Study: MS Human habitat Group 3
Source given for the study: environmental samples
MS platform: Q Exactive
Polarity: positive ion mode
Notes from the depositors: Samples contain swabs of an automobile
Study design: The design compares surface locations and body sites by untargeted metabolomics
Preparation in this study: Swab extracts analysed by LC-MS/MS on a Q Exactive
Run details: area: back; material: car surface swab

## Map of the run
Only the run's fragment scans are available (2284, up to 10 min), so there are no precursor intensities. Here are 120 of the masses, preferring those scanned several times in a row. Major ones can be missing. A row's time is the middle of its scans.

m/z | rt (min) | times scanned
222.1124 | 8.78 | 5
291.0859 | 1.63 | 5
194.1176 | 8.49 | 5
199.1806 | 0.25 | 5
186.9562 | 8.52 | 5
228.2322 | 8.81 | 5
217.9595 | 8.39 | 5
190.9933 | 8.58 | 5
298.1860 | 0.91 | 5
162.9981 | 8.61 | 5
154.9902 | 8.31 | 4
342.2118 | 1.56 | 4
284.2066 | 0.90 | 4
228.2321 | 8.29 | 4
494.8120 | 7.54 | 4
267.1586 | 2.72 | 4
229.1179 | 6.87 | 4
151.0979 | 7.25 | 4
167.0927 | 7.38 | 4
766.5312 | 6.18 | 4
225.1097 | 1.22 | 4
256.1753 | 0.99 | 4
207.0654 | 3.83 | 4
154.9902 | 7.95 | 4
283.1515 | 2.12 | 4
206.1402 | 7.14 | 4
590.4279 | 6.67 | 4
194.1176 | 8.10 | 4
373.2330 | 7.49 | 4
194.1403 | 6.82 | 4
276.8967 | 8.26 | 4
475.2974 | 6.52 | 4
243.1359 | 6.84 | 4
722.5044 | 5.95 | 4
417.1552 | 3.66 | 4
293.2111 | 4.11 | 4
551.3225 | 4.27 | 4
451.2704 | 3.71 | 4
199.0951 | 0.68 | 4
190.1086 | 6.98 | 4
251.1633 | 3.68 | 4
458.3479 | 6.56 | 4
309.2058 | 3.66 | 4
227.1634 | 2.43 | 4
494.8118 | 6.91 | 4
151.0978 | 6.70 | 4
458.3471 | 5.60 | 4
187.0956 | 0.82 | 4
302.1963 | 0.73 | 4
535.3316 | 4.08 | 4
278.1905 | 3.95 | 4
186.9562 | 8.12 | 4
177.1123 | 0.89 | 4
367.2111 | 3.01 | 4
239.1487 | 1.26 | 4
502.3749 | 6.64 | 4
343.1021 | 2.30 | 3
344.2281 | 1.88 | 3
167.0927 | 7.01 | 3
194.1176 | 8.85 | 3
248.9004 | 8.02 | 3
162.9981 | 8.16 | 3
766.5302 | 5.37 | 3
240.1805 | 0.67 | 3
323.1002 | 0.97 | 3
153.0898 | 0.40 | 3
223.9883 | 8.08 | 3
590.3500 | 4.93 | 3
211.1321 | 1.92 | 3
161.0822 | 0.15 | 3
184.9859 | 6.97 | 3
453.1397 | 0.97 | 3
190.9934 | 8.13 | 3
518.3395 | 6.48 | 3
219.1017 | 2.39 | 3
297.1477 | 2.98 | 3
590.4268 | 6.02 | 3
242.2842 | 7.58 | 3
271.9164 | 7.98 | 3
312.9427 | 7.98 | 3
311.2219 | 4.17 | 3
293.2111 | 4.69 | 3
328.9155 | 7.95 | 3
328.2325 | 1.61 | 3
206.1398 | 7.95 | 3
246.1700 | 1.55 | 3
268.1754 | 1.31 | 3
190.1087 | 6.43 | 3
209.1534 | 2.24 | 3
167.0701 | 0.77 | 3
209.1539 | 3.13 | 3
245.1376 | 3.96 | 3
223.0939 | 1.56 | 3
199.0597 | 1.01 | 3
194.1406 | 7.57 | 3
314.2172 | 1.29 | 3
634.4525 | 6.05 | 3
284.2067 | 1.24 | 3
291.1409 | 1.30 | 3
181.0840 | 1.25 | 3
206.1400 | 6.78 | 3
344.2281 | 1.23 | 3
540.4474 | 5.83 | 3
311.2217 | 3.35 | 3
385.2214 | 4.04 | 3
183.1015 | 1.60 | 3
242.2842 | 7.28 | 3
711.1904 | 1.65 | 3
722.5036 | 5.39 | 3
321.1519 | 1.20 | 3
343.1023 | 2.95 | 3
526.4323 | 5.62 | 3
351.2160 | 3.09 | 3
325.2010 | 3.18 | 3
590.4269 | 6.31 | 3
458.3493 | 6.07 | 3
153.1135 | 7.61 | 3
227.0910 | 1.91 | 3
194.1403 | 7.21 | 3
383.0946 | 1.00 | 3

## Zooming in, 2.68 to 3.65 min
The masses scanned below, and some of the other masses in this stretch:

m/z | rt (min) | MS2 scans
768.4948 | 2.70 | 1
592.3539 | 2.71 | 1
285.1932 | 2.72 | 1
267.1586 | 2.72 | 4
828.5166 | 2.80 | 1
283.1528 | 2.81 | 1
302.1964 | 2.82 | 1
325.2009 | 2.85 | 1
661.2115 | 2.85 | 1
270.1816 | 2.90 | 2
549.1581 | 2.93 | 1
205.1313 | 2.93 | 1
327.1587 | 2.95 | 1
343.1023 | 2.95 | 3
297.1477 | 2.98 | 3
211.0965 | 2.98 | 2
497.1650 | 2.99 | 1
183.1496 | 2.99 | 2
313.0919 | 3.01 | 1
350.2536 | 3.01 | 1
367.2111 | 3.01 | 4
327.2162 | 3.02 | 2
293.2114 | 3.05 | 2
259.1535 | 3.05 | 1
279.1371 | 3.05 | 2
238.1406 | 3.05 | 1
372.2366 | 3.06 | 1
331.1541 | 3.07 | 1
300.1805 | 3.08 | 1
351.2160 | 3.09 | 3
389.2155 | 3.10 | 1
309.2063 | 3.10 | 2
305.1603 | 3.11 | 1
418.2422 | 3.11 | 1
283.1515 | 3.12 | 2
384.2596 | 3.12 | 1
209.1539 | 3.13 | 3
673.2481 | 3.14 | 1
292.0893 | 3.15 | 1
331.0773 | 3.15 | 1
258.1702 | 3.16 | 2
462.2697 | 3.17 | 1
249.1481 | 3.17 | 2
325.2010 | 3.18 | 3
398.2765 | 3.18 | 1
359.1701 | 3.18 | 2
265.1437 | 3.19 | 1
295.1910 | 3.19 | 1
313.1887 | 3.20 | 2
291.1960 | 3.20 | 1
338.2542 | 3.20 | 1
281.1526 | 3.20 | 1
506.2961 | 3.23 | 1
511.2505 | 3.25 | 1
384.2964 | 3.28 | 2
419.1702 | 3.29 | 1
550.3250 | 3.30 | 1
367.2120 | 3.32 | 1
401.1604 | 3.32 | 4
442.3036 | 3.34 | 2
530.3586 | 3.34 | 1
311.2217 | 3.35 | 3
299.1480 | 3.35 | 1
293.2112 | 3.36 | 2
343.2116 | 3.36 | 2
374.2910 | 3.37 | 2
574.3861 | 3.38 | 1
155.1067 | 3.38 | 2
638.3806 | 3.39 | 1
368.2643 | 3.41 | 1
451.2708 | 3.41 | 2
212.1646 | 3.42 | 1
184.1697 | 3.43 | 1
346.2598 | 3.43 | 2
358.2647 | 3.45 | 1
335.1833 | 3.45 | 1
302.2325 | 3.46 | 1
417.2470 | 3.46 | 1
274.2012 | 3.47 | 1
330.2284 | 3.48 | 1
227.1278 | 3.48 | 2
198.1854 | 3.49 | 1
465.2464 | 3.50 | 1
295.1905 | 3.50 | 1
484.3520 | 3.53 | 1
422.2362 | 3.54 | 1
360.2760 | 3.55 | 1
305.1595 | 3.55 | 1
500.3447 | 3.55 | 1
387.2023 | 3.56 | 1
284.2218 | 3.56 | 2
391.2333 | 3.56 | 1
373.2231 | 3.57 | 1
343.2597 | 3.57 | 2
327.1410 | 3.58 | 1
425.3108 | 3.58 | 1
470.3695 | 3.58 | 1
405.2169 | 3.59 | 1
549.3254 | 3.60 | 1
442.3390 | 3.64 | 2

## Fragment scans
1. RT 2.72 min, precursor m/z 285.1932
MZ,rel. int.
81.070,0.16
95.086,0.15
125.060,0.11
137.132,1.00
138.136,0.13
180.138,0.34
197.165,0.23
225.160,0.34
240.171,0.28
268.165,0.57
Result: Formula candidates: C13H25N4O3+ 0.75. Top candidate: [M+H]+ of C13H24N4O3. If C13H25N4O3+: fragment formulas: 268.165 C13H22N3O3+, 240.171 C12H22N3O2+, 225.160 C12H21N2O2+, 197.165 C11H21N2O+, 180.138 C11H18NO+, 137.132 C10H17+, 125.060 C7H9O2+, 95.086 C7H11+, 81.070 C6H9+.

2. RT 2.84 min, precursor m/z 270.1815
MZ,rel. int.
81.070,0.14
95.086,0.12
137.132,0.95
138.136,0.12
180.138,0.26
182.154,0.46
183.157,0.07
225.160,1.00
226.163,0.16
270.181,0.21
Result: Neutral losses: CH3NO to 225.160. Small ions: 137.132 C10H17+, 95.086 C7H11+, 81.070 C6H9+. Formula candidates: C13H24N3O3+ 0.29.

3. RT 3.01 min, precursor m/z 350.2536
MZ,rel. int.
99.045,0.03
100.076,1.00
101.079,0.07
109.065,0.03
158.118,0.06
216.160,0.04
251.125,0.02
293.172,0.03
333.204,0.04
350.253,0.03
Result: Small ions: 100.076 C5H10NO+. Formula candidates: C17H36NO6+ 0.55.

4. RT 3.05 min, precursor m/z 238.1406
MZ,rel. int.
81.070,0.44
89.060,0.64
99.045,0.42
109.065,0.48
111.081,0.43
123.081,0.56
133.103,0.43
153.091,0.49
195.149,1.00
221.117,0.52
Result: Small ions: 111.081 C7H11O+, 99.045 C5H7O2+, 89.060 C4H9O2+, 81.070 C6H9+. Commonly read as 89.060 (polyethylene glycol unit), though other structures fit.

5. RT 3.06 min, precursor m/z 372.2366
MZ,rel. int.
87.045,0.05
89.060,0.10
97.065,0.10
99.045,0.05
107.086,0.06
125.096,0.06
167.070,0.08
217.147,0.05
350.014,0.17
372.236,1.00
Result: Small ions: 107.086 C8H11+, 99.045 C5H7O2+, 97.065 C6H9O+, 89.060 C4H9O2+, 87.045 C4H7O2+. Commonly read as 89.060 (polyethylene glycol unit), though other structures fit.

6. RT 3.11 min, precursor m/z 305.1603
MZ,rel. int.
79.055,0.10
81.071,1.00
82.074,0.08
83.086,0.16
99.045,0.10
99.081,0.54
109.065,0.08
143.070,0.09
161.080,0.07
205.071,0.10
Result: Small ions: 109.065 C7H9O+, 99.081 C6H11O+, 99.045 C5H7O2+, 83.086 C6H11+, 81.071 C6H9+, 79.055 C6H7+. Formula candidates: C14H25O7+ 0.50.

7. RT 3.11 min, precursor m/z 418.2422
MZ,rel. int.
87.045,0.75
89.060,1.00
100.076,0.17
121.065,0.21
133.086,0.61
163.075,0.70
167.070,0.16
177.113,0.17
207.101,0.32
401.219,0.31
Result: C20H36NO8+; most likely C20H32O8 as [M+NH4]+. No structure assigned. Confidence 0.90.
Peak formulas, by exact mass: 401.219 C20H33O8+ (loss of NH3); 207.101 C12H15O3+; 177.113 C8H17O4+; 167.070 C9H11O3+; 163.075 C10H11O2+; 121.065 C8H9O+; 89.060 C4H9O2+; 87.045 C4H7O2+

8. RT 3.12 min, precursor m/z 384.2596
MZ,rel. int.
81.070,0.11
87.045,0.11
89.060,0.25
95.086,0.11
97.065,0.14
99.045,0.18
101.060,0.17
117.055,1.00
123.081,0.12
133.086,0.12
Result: Small ions: 117.055 C5H9O3+, 101.060 C5H9O2+, 99.045 C5H7O2+, 97.065 C6H9O+, 95.086 C7H11+, 89.060 C4H9O2+, 87.045 C4H7O2+, 81.070 C6H9+. Commonly read as 89.060 (polyethylene glycol unit), though other structures fit. Formula candidates: C17H38NO8+ 0.36.

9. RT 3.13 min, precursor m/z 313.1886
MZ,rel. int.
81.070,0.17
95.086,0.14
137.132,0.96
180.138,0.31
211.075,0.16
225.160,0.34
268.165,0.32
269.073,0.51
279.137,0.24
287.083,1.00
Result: Small ions: 137.132 C10H17+, 95.086 C7H11+, 81.070 C6H9+.

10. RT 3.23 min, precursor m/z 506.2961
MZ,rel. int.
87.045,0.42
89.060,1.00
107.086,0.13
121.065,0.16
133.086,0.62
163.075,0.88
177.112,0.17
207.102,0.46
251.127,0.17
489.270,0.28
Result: Tentatively CC(=O)c1ccc(OCCOCCOCCOCCOCCOCCOCCOCCO)cc1 or a related isomer (C24H40O10, [M+NH4]+). Confidence 0.51.
Ranked candidates for C24H40O10 [M+NH4]+: CC(=O)c1ccc(OCCOCCOCCOCCOCCOCCOCCOCCO)cc1: 0.31; something else: 0.69
Peak formulas, by exact mass: 489.270 C24H41O10+ (loss of NH3); 251.127 C14H19O4+; 207.102 C12H15O3+; 177.112 C8H17O4+; 163.075 C10H11O2+; 121.065 C8H9O+; 107.086 C8H11+; 89.060 C4H9O2+; 87.045 C4H7O2+

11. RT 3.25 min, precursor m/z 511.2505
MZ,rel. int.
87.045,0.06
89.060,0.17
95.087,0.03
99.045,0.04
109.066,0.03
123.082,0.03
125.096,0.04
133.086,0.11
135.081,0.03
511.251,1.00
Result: Appears at about the same time as scan 10, and the two masses fit one molecule, C24H40O10, as [M+NH4]+ there and [M+Na]+ here. From this scan alone: Small ions: 99.045 C5H7O2+, 89.060 C4H9O2+, 87.045 C4H7O2+. Commonly read as 89.060 (polyethylene glycol unit), though other structures fit.

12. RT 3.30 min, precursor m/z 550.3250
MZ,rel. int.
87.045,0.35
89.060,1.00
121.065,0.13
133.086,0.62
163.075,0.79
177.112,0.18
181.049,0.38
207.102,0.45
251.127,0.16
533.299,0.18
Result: Neutral losses: NH3 to 533.299. Small ions: 121.065 C8H9O+, 89.060 C4H9O2+, 87.045 C4H7O2+. Commonly read as 89.060 (polyethylene glycol unit), though other structures fit.

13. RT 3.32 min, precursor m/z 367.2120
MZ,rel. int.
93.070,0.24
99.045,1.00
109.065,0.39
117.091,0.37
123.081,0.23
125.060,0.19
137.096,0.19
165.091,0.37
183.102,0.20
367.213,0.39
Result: Ion formula probably C20H31O6+. This scan alone may not settle the call. Confidence 0.73.
Peak formulas, by exact mass: 367.213 precursor; 183.102 C10H15O3+ (loss of C10H16O3); 165.091 C10H13O2+; 137.096 C9H13O+; 125.060 C7H9O2+; 117.091 C6H13O2+; 109.065 C7H9O+; 99.045 C5H7O2+; 93.070 C7H9+

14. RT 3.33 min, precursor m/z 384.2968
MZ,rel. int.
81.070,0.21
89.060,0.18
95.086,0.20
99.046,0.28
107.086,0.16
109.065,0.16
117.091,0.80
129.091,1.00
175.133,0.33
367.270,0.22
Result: C18H42NO7+; most likely C18H38O7 as [M+NH4]+. No structure assigned. This scan alone may not settle the call. Confidence 0.83.
Ranked candidates for C18H38O7 [M+NH4]+: OCCCOCCCOCCCOCCCOCCCOCCCO: 0.15; something else: 0.85
Peak formulas, by exact mass: 367.270 C18H39O7+ (loss of NH3); 175.133 C9H19O3+; 129.091 C7H13O2+; 117.091 C6H13O2+; 109.065 C7H9O+; 107.086 C8H11+; 95.086 C7H11+; 89.060 C4H9O2+; 81.070 C6H9+

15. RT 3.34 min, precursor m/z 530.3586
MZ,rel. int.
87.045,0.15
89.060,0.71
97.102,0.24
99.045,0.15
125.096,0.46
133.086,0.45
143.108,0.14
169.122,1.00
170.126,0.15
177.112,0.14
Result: Small ions: 99.045 C5H7O2+, 97.102 C7H13+, 89.060 C4H9O2+, 87.045 C4H7O2+. Commonly read as 89.060 (polyethylene glycol unit), though other structures fit.

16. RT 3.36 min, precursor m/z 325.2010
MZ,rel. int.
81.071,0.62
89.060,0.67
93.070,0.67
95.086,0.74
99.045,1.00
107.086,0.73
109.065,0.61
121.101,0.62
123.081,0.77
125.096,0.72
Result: C18H29O5+; most likely C18H28O5 as [M+H]+. No structure assigned. Confidence 0.85.
Ranked candidates for C18H28O5 [M+H]+: Hymeglusin, CC(=CC(=O)O)C=C(C)CC(C)CCCCC1OC(=O)C1CO: 0.09; CC12CC3OCCCC3OC1CC1OC3CCCOC3CC1O2: 0.05; something else: 0.86
Peak formulas, by exact mass: 121.101 C9H13+; 109.065 C7H9O+; 107.086 C8H11+; 99.045 C5H7O2+; 95.086 C7H11+; 93.070 C7H9+; 81.071 C6H9+

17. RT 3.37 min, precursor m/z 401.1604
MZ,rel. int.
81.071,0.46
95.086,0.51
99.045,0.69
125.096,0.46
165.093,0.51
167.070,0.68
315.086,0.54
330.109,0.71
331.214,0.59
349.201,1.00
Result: Ion formula probably C22H25O7+. Confidence 0.57.
Peak formulas, by exact mass: 330.109 C18H18O6+•; 315.086 C17H15O6+ (loss of C5H10O); 167.070 C9H11O3+; 99.045 C5H7O2+; 95.086 C7H11+; 81.071 C6H9+

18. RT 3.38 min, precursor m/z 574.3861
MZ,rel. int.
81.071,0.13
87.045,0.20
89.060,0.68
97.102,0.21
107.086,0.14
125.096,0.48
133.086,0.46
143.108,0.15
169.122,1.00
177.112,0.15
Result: Small ions: 107.086 C8H11+, 97.102 C7H13+, 89.060 C4H9O2+, 87.045 C4H7O2+. Commonly read as 89.060 (polyethylene glycol unit), though other structures fit.

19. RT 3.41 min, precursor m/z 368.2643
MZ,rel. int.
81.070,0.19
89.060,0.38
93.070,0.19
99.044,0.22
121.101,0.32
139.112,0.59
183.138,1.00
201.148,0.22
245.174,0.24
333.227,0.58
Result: C17H38NO7+; most likely C17H34O7 as [M+NH4]+. No structure assigned. Confidence 0.96.
Peak formulas, by exact mass: 333.227 C17H33O6+ (loss of H2O + NH3); 201.148 C11H21O3+; 183.138 C11H19O2+; 139.112 C9H15O+; 121.101 C9H13+; 99.044 C5H7O2+; 93.070 C7H9+; 89.060 C4H9O2+; 81.070 C6H9+

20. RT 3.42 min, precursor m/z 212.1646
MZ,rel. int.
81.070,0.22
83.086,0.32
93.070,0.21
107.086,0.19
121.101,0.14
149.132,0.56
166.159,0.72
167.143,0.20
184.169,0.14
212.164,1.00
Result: Composition C12H22NO2+; not identified further. Confidence 1.00.
Peak formulas, by exact mass: 212.164 precursor; 184.169 C11H22NO+ (loss of CO); 167.143 C11H19O+ (loss of CH3NO); 166.159 C11H20N+ (loss of CH2O2); 149.132 C11H17+ (loss of CH5NO2); 121.101 C9H13+ (loss of C3H9NO2); 107.086 C8H11+ (loss of C4H11NO2); 93.070 C7H9+ (loss of C5H13NO2); 83.086 C6H11+ (loss of C6H11NO2); 81.070 C6H9+ (loss of C6H13NO2)

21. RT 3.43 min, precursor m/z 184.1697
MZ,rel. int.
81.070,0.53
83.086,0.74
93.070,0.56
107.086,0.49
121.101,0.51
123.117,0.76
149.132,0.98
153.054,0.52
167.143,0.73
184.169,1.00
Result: Composition C11H22NO+; not identified further. Confidence 1.00.
Peak formulas, by exact mass: 184.169 precursor; 167.143 C11H19O+ (loss of NH3); 149.132 C11H17+ (loss of H2O + NH3); 123.117 C9H15+ (loss of C2H7NO); 121.101 C9H13+; 107.086 C8H11+; 93.070 C7H9+; 83.086 C6H11+ (loss of C5H11NO); 81.070 C6H9+ (loss of C5H13NO)

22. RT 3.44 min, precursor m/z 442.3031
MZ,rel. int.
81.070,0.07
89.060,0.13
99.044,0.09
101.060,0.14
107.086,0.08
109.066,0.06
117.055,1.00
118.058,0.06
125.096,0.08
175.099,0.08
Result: Small ions: 117.055 C5H9O3+, 107.086 C8H11+, 101.060 C5H9O2+, 99.044 C5H7O2+, 89.060 C4H9O2+, 81.070 C6H9+.

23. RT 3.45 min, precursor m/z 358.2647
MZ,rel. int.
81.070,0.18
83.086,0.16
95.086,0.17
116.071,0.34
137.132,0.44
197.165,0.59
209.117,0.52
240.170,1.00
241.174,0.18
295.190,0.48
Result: Small ions: 137.132 C10H17+, 116.071 C5H10NO2+, 95.086 C7H11+, 83.086 C6H11+, 81.070 C6H9+.

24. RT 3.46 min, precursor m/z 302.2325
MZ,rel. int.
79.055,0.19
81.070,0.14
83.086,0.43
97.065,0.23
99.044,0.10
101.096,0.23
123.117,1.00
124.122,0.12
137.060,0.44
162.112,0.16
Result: Composition C16H32NO4+; not identified further. Confidence 0.99.
Peak formulas, by exact mass: 162.112 C7H16NO3+ (loss of C9H16O); 137.060 C8H9O2+; 123.117 C9H15+ (loss of C7H17NO4); 101.096 C6H13O+; 99.044 C5H7O2+; 97.065 C6H9O+; 83.086 C6H11+; 81.070 C6H9+; 79.055 C6H7+

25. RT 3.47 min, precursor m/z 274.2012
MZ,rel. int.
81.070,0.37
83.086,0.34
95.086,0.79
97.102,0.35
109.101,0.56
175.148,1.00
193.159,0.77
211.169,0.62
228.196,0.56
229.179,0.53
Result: Composition C14H28NO4+; not identified further. Confidence 1.00.
Peak formulas, by exact mass: 229.179 C13H25O3+ (loss of CH3NO); 228.196 C13H26NO2+ (loss of CH2O2); 211.169 C13H23O2+ (loss of CH5NO2); 193.159 C13H21O+; 175.148 C13H19+; 109.101 C8H13+ (loss of C6H15NO4); 97.102 C7H13+ (loss of C7H15NO4); 95.086 C7H11+ (loss of C7H17NO4); 83.086 C6H11+ (loss of C8H17NO4); 81.070 C6H9+ (loss of C8H19NO4)

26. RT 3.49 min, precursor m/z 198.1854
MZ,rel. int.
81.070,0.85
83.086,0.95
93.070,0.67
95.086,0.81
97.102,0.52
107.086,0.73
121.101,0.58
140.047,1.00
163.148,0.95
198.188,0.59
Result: C12H24NO+; most likely C12H23NO as [M+H]+. No structure assigned. Confidence 0.80.
Peak formulas, by exact mass: 198.188 precursor; 163.148 C12H19+ (loss of H2O + NH3); 121.101 C9H13+; 107.086 C8H11+; 97.102 C7H13+ (loss of C5H11NO); 95.086 C7H11+ (loss of C5H13NO); 93.070 C7H9+; 83.086 C6H11+ (loss of C6H13NO); 81.070 C6H9+ (loss of C6H15NO)

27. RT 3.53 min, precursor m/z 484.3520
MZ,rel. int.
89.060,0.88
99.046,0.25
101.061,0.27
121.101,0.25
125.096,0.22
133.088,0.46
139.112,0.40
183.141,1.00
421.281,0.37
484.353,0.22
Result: Small ions: 121.101 C9H13+, 89.060 C4H9O2+. Commonly read as 89.060 (polyethylene glycol unit), though other structures fit.

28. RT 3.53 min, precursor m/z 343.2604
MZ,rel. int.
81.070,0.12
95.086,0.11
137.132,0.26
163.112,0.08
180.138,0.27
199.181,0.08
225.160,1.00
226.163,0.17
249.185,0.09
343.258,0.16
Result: Small ions: 137.132 C10H17+, 95.086 C7H11+, 81.070 C6H9+. Formula candidates: C18H35N2O4+ 0.15.

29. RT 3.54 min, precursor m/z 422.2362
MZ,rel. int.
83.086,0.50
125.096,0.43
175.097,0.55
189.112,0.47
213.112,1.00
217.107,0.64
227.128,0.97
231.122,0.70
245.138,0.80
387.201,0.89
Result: Ion formula probably C19H36NO9+.
Peak formulas, by exact mass: 387.201 C19H31O8+ (loss of H2O + NH3); 245.138 C12H21O5+ (loss of C7H15NO4); 231.122 C11H19O5+ (loss of C8H17NO4); 227.128 C12H19O4+ (loss of C7H17NO5); 217.107 C10H17O5+; 213.112 C11H17O4+; 189.112 C9H17O4+; 175.097 C8H15O4+; 83.086 C6H11+

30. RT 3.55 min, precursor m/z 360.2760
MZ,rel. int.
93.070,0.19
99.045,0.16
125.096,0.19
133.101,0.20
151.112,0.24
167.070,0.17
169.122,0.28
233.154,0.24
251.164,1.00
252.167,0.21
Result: Small ions: 99.045 C5H7O2+, 93.070 C7H9+. Formula candidates: C19H38NO5+ 0.15.

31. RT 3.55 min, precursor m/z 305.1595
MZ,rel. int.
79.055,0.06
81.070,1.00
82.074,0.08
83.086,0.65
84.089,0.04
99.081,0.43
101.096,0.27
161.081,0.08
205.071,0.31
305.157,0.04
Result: Formula candidates: C14H25O7+ 0.79. Top candidate: [M+H]+ of C14H24O7. If C14H25O7+: peaks explained: 205.071 C8H13O6+, 161.081 C7H13O4+, 101.096 C6H13O+, 99.081 C6H11O+, 83.086 C6H11+, 81.070 C6H9+, 79.055 C6H7+.

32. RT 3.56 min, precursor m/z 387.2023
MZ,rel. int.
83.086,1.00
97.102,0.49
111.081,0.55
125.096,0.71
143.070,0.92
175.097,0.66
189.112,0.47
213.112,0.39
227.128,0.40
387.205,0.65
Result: Small ions: 111.081 C7H11O+, 97.102 C7H13+, 83.086 C6H11+. Formula candidates: C20H27N4O4+ 0.43; C19H31O8+ 0.38.

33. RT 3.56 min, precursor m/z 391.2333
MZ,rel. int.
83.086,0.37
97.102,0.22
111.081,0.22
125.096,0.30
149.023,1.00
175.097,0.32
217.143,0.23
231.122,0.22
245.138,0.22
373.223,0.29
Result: Ion formula probably C19H35O8+.
Peak formulas, by exact mass: 373.223 C19H33O7+ (loss of H2O); 245.138 C12H21O5+ (loss of C7H14O3); 231.122 C11H19O5+ (loss of C8H16O3); 217.143 C11H21O4+ (loss of C8H14O4); 175.097 C8H15O4+; 149.023 C8H5O3+; 111.081 C7H11O+; 97.102 C7H13+; 83.086 C6H11+

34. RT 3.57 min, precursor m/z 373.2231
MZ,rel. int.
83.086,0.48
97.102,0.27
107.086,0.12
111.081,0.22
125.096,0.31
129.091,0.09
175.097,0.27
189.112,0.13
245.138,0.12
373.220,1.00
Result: Small ions: 111.081 C7H11O+, 107.086 C8H11+, 97.102 C7H13+, 83.086 C6H11+. Formula candidates: C19H33O7+ 0.36.

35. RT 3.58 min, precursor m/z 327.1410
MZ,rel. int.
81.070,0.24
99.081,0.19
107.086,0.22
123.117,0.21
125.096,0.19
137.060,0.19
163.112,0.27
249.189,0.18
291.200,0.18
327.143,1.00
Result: Small ions: 123.117 C9H15+, 107.086 C8H11+, 99.081 C6H11O+, 81.070 C6H9+. Formula candidates: C14H24NaO7+ 0.13.

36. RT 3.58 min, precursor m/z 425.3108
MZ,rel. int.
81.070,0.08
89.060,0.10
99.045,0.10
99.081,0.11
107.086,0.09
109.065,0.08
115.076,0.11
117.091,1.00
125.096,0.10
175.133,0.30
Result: Likely PPG (7), CC(O)COC(C)COC(C)COC(C)COC(C)COC(C)COC(C)CO or a close isomer (C21H44O8, [M+H]+). Confidence 0.77. Class: Organooxygen compounds.
Ranked candidates for C21H44O8 [M+H]+: PPG (7), CC(O)COC(C)COC(C)COC(C)COC(C)COC(C)COC(C)CO: 0.34; OCCCOCCCOCCCOCCCOCCCOCCCOCCCO: 0.05; CC(O)COCC(C)OCC(C)OCC(C)OCC(C)OCC(C)OCC(C)O: 0.04; something else: 0.57
Peak formulas, by exact mass: 175.133 C9H19O3+; 117.091 C6H13O2+; 115.076 C6H11O2+; 109.065 C7H9O+; 107.086 C8H11+; 99.081 C6H11O+; 99.045 C5H7O2+; 89.060 C4H9O2+; 81.070 C6H9+

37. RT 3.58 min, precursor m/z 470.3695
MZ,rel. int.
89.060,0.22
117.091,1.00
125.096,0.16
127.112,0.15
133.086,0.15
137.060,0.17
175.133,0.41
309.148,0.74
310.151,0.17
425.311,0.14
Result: Ion formula probably C23H52NO8+. This scan alone may not settle the call. Confidence 0.73.
Ranked candidates for C23H48O8 [M+NH4]+: CCOCC(C)OCC(C)OCC(C)OCC(C)OCC(C)OCC(C)OCC(C)O: 0.24; CCOC(C)COC(C)COC(C)COC(C)COC(C)COC(C)COC(C)CO: 0.06; something else: 0.70
Peak formulas, by exact mass: 425.311 C21H45O8+ (loss of C2H7N); 175.133 C9H19O3+; 137.060 C8H9O2+; 127.112 C8H15O+; 117.091 C6H13O2+; 89.060 C4H9O2+

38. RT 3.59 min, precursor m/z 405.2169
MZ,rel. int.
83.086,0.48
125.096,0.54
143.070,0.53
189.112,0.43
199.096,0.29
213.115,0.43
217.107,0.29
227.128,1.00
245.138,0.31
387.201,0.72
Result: Small ions: 83.086 C6H11+.

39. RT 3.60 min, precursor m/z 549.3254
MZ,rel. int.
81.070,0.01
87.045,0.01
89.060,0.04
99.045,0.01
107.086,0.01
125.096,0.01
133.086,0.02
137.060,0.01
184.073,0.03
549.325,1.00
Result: Small ions: 107.086 C8H11+, 99.045 C5H7O2+, 89.060 C4H9O2+, 87.045 C4H7O2+, 81.070 C6H9+. Commonly read as 89.060 (polyethylene glycol unit), though other structures fit.

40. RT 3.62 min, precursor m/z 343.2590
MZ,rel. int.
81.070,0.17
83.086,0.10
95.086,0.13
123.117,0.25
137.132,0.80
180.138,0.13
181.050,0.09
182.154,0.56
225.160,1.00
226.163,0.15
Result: Formula candidates: C18H35N2O4+ 0.58. Top candidate: [M+H]+ of C18H34N2O4. If C18H35N2O4+: fragments: 225.160 C12H21N2O2+, 182.154 C11H20NO+, 181.050 C9H9O4+, 180.138 C11H18NO+, 137.132 C10H17+, 123.117 C9H15+, 95.086 C7H11+, 83.086 C6H11+, 81.070 C6H9+.

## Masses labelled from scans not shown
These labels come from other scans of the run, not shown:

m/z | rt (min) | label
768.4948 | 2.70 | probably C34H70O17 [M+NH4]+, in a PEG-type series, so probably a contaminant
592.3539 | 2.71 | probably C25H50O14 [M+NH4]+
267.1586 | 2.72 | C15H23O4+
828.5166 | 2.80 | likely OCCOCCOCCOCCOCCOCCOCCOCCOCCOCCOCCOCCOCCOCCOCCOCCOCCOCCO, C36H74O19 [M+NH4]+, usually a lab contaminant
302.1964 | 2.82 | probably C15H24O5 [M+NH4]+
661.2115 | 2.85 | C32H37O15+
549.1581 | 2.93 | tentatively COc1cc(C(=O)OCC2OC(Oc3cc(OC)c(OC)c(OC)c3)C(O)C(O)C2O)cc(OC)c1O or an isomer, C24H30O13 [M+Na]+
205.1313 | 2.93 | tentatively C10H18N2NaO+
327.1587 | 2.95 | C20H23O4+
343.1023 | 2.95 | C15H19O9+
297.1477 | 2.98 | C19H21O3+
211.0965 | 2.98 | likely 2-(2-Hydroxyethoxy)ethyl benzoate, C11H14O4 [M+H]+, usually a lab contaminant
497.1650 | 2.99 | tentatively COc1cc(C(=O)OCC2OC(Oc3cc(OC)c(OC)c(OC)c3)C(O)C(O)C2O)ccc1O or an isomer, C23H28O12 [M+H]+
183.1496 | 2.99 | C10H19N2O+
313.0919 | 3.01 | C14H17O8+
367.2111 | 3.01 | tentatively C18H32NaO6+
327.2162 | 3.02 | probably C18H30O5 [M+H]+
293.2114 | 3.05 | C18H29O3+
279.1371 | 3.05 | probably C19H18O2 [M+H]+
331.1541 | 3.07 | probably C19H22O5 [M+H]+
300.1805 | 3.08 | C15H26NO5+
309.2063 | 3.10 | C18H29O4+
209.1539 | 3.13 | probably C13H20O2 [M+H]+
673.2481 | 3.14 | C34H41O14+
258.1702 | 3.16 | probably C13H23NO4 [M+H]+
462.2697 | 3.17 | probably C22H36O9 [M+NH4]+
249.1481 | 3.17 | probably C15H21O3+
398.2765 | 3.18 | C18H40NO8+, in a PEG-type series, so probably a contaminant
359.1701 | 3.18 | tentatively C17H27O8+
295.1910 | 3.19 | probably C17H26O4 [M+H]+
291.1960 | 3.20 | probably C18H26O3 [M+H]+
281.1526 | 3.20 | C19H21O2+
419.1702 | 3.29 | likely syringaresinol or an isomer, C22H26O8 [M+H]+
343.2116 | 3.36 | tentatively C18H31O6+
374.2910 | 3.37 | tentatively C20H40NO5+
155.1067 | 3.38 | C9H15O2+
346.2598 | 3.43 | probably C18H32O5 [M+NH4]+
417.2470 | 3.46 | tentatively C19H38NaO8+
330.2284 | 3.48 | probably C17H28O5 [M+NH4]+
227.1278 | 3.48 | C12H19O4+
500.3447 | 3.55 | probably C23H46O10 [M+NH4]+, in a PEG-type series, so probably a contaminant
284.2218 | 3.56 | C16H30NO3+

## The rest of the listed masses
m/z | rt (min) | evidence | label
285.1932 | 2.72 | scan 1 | unknown
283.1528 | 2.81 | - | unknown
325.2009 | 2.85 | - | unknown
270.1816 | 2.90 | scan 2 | unknown
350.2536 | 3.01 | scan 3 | unknown
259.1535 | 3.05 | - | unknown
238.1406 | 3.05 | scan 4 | unknown
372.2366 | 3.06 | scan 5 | unknown
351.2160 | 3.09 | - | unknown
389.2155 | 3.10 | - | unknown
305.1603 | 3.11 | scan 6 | unknown
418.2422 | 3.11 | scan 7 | probably C20H32O8 [M+NH4]+
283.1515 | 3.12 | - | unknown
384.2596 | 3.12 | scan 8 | unknown
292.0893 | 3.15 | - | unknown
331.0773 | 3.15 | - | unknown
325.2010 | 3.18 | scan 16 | probably C18H28O5 [M+H]+
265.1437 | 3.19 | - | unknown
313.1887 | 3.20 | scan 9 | unknown
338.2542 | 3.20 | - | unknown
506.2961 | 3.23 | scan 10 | tentatively CC(=O)c1ccc(OCCOCCOCCOCCOCCOCCOCCOCCO)cc1 or an isomer, C24H40O10 [M+NH4]+, usually a lab contaminant
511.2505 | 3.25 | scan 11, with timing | probably [M+Na]+ of the molecule that gives 506.2961 (tentatively CC(=O)c1ccc(OCCOCCOCCOCCOCCOCCOCCOCCO)cc1 or an isomer), usually a lab contaminant
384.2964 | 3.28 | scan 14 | probably C18H38O7 [M+NH4]+
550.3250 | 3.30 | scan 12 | unknown
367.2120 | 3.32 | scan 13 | tentatively C20H31O6+
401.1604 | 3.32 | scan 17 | tentatively C22H25O7+
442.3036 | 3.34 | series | probably a PEG-type polymer or detergent, in a series 44.026 Da apart in neutral mass
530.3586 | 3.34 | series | probably a PEG-type polymer or detergent, in a series 44.026 Da apart in neutral mass
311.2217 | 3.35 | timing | probably [M+H-H2O]+ of the molecule that gives 346.2598 (C18H32O5)
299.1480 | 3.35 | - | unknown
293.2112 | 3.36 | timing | probably [M+H-2H2O]+ of the molecule that gives 346.2598 (C18H32O5)
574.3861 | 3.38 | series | probably a PEG-type polymer or detergent, in a series 44.026 Da apart in neutral mass
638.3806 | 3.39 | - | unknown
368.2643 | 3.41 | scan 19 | probably C17H34O7 [M+NH4]+, in a PEG-type series, so probably a contaminant
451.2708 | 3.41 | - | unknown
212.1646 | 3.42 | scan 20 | C12H22NO2+
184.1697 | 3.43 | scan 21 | C11H22NO+
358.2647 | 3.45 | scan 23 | unknown
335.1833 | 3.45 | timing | probably [M+Na]+ of the molecule that gives 330.2284 (C17H28O5)
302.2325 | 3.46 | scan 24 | C16H32NO4+
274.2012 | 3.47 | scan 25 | C14H28NO4+
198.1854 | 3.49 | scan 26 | probably C12H23NO [M+H]+
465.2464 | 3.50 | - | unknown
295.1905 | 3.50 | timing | probably [M+H-H2O]+ of the molecule that gives 330.2284 (C17H28O5)
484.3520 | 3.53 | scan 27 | unknown
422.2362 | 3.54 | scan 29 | tentatively C19H36NO9+
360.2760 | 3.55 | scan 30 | unknown
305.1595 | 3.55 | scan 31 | unknown
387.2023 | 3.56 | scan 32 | unknown
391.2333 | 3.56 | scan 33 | tentatively C19H35O8+
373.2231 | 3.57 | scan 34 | unknown
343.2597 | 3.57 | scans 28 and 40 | unknown
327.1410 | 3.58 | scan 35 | unknown
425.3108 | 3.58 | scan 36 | likely PPG (7) or an isomer, C21H44O8 [M+H]+, usually a lab contaminant
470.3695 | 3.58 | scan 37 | tentatively C23H52NO8+
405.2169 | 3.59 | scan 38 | unknown
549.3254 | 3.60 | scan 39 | unknown
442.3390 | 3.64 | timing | probably [M+NH4]+ of the molecule that gives 425.3108 (likely PPG (7) or an isomer), usually a lab contaminant

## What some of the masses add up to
- At 3.23 min, 2 masses probably come from one molecule, tentatively CC(=O)c1ccc(OCCOCCOCCOCCOCCOCCOCCOCCO)cc1 or an isomer (C24H40O10), usually a lab contaminant: 506.2961 [M+NH4]+ and 511.2505 [M+Na]+.
- At 3.43 min, 3 masses probably come from one molecule, C18H32O5: 346.2598 [M+NH4]+, 311.2217 [M+H-H2O]+ and 293.2112 [M+H-2H2O]+.
- At 3.48 min, 3 masses probably come from one molecule, C17H28O5: 330.2284 [M+NH4]+, 335.1833 [M+Na]+ and 295.1905 [M+H-H2O]+.
- At 3.58 min, 2 masses probably come from one molecule, likely PPG (7) or an isomer (C21H44O8), usually a lab contaminant: 425.3108 [M+H]+ and 442.3390 [M+NH4]+.